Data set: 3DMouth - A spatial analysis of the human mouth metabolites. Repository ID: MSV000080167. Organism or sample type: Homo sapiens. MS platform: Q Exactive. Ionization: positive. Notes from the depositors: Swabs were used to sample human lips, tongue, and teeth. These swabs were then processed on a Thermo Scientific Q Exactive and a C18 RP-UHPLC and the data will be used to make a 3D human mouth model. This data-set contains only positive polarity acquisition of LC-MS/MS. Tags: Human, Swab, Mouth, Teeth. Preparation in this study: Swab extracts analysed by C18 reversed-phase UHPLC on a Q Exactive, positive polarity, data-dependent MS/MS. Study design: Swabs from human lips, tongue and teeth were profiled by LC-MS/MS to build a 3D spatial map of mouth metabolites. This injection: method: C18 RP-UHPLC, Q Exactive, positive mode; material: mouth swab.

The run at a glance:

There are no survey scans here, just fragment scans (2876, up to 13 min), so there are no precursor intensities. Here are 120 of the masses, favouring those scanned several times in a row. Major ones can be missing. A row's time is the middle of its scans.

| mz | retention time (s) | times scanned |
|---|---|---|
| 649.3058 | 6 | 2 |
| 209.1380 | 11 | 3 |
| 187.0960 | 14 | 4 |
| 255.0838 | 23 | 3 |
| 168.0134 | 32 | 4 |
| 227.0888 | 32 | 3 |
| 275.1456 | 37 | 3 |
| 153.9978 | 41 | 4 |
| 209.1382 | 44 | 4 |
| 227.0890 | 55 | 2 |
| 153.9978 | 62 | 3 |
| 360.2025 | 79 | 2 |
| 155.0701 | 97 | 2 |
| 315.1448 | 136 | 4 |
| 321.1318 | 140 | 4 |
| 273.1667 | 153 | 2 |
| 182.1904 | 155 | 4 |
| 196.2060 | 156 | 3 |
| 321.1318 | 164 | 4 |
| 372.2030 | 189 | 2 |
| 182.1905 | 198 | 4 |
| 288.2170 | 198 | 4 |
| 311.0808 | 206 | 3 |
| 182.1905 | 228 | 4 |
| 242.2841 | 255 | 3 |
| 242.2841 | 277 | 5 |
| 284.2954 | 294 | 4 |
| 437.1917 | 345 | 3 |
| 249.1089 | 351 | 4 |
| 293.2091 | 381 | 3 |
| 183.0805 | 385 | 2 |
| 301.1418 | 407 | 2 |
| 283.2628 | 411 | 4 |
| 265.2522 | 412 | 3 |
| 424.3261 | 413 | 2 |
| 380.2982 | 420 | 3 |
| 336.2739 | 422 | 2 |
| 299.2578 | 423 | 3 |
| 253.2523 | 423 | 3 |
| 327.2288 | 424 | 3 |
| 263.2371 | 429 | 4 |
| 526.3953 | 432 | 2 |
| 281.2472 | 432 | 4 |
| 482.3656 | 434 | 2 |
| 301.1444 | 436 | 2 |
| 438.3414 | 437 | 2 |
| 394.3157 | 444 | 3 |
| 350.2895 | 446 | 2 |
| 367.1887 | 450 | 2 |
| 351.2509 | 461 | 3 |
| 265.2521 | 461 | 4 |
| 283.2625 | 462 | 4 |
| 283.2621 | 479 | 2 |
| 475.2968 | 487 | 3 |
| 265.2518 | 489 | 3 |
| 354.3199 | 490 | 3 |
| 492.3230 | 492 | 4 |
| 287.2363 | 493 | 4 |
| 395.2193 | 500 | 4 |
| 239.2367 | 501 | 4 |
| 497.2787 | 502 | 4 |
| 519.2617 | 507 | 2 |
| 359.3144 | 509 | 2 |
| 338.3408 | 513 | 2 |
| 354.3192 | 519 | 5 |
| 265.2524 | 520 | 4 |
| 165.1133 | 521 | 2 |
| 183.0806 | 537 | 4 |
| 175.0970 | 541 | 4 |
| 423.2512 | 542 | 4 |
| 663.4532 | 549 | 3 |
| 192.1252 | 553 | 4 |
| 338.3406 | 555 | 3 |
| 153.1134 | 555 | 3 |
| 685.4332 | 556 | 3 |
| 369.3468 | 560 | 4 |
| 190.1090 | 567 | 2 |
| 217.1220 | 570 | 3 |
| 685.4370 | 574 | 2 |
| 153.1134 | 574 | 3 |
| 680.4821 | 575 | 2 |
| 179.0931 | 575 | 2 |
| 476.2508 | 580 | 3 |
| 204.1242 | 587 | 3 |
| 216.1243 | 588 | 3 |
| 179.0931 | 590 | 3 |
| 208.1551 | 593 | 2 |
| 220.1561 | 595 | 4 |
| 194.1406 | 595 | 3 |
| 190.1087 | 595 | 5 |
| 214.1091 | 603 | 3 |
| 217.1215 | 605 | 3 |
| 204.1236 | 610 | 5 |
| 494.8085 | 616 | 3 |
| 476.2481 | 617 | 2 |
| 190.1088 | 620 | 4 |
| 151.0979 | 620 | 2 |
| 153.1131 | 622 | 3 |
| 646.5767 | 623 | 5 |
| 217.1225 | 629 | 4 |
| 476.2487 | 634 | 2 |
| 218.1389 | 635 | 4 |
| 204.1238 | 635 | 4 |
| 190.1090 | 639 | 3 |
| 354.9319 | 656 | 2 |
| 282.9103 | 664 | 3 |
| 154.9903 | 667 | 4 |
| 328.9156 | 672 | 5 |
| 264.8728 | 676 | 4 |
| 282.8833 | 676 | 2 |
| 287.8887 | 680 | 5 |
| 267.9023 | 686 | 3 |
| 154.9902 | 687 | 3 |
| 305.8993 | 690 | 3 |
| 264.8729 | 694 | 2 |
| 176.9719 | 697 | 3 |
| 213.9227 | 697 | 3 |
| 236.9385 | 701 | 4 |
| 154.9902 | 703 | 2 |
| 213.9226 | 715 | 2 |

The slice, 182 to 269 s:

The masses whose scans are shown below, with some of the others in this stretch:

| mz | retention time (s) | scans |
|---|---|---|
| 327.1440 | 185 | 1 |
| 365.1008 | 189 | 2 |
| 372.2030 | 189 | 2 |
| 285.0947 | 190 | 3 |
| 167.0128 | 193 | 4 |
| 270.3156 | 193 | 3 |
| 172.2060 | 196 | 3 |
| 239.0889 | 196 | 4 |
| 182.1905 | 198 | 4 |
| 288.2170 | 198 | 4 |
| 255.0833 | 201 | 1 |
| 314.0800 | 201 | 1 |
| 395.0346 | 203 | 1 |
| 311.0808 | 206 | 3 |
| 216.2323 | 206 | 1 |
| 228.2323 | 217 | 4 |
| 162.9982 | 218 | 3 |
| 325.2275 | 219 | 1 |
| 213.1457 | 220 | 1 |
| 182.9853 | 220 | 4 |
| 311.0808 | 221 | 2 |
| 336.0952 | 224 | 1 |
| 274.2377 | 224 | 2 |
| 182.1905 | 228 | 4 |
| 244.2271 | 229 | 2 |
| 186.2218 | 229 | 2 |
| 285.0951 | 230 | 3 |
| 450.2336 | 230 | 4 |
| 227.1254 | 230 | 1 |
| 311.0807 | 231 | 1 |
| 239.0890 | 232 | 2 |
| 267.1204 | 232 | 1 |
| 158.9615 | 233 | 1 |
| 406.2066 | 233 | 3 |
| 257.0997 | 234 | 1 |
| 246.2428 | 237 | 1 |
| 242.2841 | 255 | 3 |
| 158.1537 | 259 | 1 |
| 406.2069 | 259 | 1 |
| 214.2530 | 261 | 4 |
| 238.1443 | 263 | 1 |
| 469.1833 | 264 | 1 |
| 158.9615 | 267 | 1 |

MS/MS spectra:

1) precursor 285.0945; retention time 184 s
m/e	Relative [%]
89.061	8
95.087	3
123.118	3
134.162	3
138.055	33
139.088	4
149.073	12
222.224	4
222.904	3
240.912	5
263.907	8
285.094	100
Ion formula probably C11H18NaO7+. Another ion of the same compound would help confirm this.

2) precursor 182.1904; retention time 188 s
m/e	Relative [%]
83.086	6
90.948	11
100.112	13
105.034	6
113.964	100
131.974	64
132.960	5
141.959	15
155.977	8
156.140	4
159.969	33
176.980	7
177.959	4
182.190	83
The ion is C12H24N+. Some main peaks are unassigned, so the spectrum may be mixed.

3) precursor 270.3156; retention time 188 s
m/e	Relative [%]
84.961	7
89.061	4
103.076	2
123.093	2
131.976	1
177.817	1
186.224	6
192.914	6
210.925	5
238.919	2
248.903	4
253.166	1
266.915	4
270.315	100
Ion formula probably C18H40N+. A better scan would help confirm this.

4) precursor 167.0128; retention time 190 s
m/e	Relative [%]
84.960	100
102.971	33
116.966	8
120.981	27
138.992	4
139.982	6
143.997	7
Reads as inorganic or metal-containing ion.

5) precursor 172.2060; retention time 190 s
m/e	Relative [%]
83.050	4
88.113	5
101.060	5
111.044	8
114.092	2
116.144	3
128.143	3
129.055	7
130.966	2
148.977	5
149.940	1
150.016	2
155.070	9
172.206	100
Mass differences fit C4H8 to 116.144. Ion formula probably C11H26N+. This spectrum alone may not be enough to confirm it.

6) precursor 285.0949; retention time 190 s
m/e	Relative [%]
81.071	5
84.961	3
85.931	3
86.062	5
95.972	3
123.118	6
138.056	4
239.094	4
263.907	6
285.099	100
Ion formula probably C11H18NaO7+. Another ion of the same compound would help confirm this.

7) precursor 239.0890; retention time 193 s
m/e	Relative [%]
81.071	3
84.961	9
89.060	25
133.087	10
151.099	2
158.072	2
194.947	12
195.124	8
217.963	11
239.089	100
The ion is C10H16NaO5+. Another ion of the same compound would help confirm this.

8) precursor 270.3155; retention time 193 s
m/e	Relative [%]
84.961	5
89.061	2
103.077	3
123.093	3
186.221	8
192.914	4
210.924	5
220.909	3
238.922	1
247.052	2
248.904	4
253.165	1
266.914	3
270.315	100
Ion formula probably C18H40N+. A better scan would help confirm this.

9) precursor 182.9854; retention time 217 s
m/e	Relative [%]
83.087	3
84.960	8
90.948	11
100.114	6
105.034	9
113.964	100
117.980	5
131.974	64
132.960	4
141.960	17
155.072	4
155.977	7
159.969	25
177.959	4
Reads as inorganic or metal-containing ion.

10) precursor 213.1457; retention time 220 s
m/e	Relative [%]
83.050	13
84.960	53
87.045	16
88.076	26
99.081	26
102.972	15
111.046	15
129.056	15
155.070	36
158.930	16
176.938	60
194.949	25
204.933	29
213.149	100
Unknown.

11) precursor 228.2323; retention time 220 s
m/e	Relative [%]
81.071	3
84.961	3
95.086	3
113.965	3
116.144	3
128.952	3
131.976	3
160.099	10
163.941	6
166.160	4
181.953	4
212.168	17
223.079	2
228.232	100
Ion formula probably C14H30NO+. A better scan would help confirm this.

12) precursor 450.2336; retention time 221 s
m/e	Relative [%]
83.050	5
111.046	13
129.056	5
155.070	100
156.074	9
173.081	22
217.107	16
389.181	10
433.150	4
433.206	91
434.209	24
Mass differences fit NH3 to 433.206. Likely 1,4,7,14,17,20-hexaoxacyclohexacosane-8,13,21,26-tetrone, O=C1CCCCC(=O)OCCOCCOC(=O)CCCCC(=O)OCCOCCO1 (C20H32O10, [M+NH4]+). Class: Carboxylic acids and derivatives.
Ranked candidates for C20H32O10 [M+NH4]+: 1,4,7,14,17,20-hexaoxacyclohexacosane-8,13,21,26-tetrone, O=C1CCCCC(=O)OCCOCCOC(=O)CCCCC(=O)OCCOCCO1: 0.74; something else: 0.26

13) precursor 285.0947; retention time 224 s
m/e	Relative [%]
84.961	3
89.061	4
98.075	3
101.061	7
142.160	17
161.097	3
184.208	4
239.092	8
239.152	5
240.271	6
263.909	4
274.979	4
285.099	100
Mass differences fit CH2O2 to 239.092. Ion formula probably C11H18NaO7+. Another ion of the same compound would help confirm this.

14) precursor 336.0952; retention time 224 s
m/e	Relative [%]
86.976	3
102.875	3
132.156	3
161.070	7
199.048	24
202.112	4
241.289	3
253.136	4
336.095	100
C16H15N3NaO4+; most likely C16H15N3O4 as [M+Na]+. No structure assigned. A better scan would help confirm this.

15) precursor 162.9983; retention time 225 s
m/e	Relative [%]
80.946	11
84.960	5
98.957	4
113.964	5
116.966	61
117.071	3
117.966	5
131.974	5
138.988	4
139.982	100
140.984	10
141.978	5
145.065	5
Reads as inorganic or metal-containing ion.

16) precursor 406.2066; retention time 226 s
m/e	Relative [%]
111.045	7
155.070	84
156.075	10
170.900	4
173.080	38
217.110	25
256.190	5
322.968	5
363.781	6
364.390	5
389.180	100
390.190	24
Mass differences fit NH3 to 389.180. Fragments: 389.180 C18H29O9+, 173.080 C8H13O4+, 155.070 C8H11O3+. [M+NH4]+ of C18H28O9; a weak lead is 1,4,7,14,17-pentaoxacyclotricosane-8,13,18,23-tetrone, O=C1CCCCC(=O)OCCOC(=O)CCCCC(=O)OCCOCCO1 or something close to it. Class: Carboxylic acids and derivatives.
Ranked candidates for C18H28O9 [M+NH4]+: 1,4,7,14,17-pentaoxacyclotricosane-8,13,18,23-tetrone, O=C1CCCCC(=O)OCCOC(=O)CCCCC(=O)OCCOCCO1: 0.38; something else: 0.62

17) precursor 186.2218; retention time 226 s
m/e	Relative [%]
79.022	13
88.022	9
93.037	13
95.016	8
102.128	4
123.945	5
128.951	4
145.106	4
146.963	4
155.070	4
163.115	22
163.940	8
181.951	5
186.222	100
Ion formula probably C12H28N+. Possibly formed in the source.

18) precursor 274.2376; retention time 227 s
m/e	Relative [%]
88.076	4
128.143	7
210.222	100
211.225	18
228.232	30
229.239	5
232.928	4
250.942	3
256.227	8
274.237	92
Mass differences fit CH2O2 to 228.232, CH2O2 + H2O to 210.222. C15H32NO3+; most likely C15H31NO3 as [M+H]+. No structure assigned. A better scan would help confirm this.

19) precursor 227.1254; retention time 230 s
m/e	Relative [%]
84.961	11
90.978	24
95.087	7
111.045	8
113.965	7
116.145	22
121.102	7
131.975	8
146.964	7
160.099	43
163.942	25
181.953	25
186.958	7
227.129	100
Reads as inorganic or metal-containing ion. A better scan would help confirm this.

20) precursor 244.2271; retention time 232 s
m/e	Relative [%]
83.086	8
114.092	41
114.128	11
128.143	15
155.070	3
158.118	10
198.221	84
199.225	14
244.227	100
Mass differences fit CH2O2 to 198.221. C14H30NO2+; most likely C14H29NO2 as [M+H]+. No structure assigned. A better scan would help confirm this.

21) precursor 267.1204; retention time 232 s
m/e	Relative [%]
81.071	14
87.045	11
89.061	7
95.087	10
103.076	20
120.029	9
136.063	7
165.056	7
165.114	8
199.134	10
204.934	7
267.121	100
Ion formula probably C12H20NaO5+. This spectrum alone may not be enough to confirm it.

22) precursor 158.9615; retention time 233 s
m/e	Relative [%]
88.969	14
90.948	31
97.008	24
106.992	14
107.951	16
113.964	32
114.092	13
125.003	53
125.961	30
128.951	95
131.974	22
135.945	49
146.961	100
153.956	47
Reads as salt cluster ion.

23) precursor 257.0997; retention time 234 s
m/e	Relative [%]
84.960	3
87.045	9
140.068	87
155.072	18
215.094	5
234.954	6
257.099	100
The ion is C10H18NaO6+. Another ion of the same compound would help confirm this.

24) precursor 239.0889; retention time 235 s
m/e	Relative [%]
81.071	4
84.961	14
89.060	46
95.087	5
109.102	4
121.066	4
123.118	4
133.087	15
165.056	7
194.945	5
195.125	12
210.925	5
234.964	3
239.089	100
[M+Na]+ of C10H16O5; best candidate, uncertain: Lactone G (AA-DEG), O=C1CCCCC(=O)OCCOCCO1. Another ion of the same compound would help confirm this.

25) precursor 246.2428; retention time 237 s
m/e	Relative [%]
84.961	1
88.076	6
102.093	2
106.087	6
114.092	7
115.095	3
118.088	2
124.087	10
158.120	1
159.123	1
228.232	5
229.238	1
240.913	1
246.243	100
Mass differences fit H2O to 228.232. The ion is C14H32NO2+.

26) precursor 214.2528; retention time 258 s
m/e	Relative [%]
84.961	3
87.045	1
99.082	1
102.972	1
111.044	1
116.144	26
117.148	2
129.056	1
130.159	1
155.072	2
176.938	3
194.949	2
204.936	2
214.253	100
The ion is C14H32N+. Class: Organonitrogen compounds. A better scan would help confirm this.

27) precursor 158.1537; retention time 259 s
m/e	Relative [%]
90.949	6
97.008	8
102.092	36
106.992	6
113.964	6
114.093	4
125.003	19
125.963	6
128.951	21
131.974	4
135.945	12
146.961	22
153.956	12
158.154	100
Mass differences fit C4H8 to 102.092. Assigned ions: 114.093 C6H12NO+, 102.092 C5H12NO+. Ion formula probably C9H20NO+.

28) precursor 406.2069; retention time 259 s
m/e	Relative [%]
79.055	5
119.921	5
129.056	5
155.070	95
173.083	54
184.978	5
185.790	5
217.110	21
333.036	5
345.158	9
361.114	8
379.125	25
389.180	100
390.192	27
Mass differences fit NH3 to 389.180. Assigned ions: 389.180 C18H29O9+, 217.110 C10H17O5+, 173.083 C8H13O4+, 155.070 C8H11O3+. [M+NH4]+ of C18H28O9; a weak lead is 1,4,7,14,17-pentaoxacyclotricosane-8,13,18,23-tetrone, O=C1CCCCC(=O)OCCOC(=O)CCCCC(=O)OCCOCCO1 or something close to it.
Ranked candidates for C18H28O9 [M+NH4]+: 1,4,7,14,17-pentaoxacyclotricosane-8,13,18,23-tetrone, O=C1CCCCC(=O)OCCOC(=O)CCCCC(=O)OCCOCCO1: 0.37; something else: 0.63

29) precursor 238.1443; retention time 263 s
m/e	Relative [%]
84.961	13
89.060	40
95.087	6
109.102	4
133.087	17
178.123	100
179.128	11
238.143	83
Mass differences fit C2H4O2 to 178.123. Assigned product ions: 178.123 C11H16NO+, 95.087 C7H11+. C13H20NO3+; most likely C13H19NO3 as [M+H]+. No structure assigned.

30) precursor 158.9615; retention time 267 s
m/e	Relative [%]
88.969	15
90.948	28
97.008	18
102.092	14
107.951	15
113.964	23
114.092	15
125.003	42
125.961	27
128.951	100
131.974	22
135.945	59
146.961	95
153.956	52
Reads as salt cluster ion.

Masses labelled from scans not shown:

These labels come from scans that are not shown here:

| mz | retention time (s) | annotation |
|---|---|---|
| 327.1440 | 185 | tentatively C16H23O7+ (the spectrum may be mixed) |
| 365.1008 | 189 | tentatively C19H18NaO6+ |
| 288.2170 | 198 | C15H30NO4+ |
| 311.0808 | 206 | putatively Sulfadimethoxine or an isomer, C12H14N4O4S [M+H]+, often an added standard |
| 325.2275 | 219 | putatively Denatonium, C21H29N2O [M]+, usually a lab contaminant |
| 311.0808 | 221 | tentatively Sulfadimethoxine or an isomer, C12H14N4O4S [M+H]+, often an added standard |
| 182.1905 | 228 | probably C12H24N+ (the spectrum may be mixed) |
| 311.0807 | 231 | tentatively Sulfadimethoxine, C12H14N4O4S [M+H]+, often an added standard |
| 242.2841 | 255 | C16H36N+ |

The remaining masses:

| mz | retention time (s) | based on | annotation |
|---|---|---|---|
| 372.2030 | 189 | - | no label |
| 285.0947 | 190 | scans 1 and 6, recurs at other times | tentatively C11H18NaO7+ (perhaps background, or a peak's tail) |
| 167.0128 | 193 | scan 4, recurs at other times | probably an inorganic or metal-containing ion (perhaps background, or a peak's tail) |
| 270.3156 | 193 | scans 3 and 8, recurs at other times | tentatively C18H40N+ (perhaps background, or a peak's tail) |
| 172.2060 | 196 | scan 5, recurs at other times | tentatively C11H26N+ (perhaps background, or a peak's tail) |
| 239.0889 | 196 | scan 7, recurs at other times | probably C10H16NaO5+ (perhaps background, or a peak's tail) |
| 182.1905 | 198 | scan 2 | probably C12H24N+ (the spectrum may be mixed) |
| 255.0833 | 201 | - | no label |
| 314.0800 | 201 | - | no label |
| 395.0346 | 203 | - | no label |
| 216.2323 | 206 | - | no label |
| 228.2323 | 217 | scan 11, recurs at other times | tentatively C14H30NO+ (perhaps background, or a peak's tail) |
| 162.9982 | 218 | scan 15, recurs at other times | probably an inorganic or metal-containing ion (perhaps background, or a peak's tail) |
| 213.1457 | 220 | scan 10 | no label |
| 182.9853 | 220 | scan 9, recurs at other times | probably an inorganic or metal-containing ion (perhaps background, or a peak's tail) |
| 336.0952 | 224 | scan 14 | probably C16H15N3O4 [M+Na]+ |
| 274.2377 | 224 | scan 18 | probably C15H31NO3 [M+H]+ |
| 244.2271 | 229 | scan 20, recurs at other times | probably C14H29NO2 [M+H]+ (perhaps background, or a peak's tail) |
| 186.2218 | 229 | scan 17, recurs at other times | tentatively C12H28N+ (perhaps background, or a peak's tail) |
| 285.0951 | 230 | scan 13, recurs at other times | tentatively C11H18NaO7+ (perhaps background, or a peak's tail) |
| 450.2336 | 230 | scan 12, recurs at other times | likely 1,4,7,14,17,20-hexaoxacyclohexacosane-8,13,21,26-tetrone, C20H32O10 [M+NH4]+, usually a lab contaminant (perhaps background, or a peak's tail) |
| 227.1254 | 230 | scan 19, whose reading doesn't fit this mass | no label |
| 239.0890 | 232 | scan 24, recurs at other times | tentatively Lactone G (AA-DEG), C10H16O5 [M+Na]+, usually a lab contaminant (perhaps background, or a peak's tail) |
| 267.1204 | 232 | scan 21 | tentatively C12H20NaO5+ |
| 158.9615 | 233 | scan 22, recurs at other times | probably a salt cluster ion (perhaps background, or a peak's tail) |
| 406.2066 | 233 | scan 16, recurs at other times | tentatively 1,4,7,14,17-pentaoxacyclotricosane-8,13,18,23-tetrone or an isomer, C18H28O9 [M+NH4]+, usually a lab contaminant (perhaps background, or a peak's tail) |
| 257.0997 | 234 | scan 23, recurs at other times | probably C10H18NaO6+ (perhaps background, or a peak's tail) |
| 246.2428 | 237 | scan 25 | C14H32NO2+ |
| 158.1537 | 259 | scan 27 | tentatively C9H20NO+ |
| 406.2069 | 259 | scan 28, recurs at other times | tentatively 1,4,7,14,17-pentaoxacyclotricosane-8,13,18,23-tetrone or an isomer, C18H28O9 [M+NH4]+, usually a lab contaminant (perhaps background, or a peak's tail) |
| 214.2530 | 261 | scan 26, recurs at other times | probably C14H32N+ (perhaps background, or a peak's tail) |
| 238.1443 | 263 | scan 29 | probably C13H19NO3 [M+H]+ |
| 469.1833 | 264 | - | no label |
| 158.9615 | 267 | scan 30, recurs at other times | probably a salt cluster ion (perhaps background, or a peak's tail) |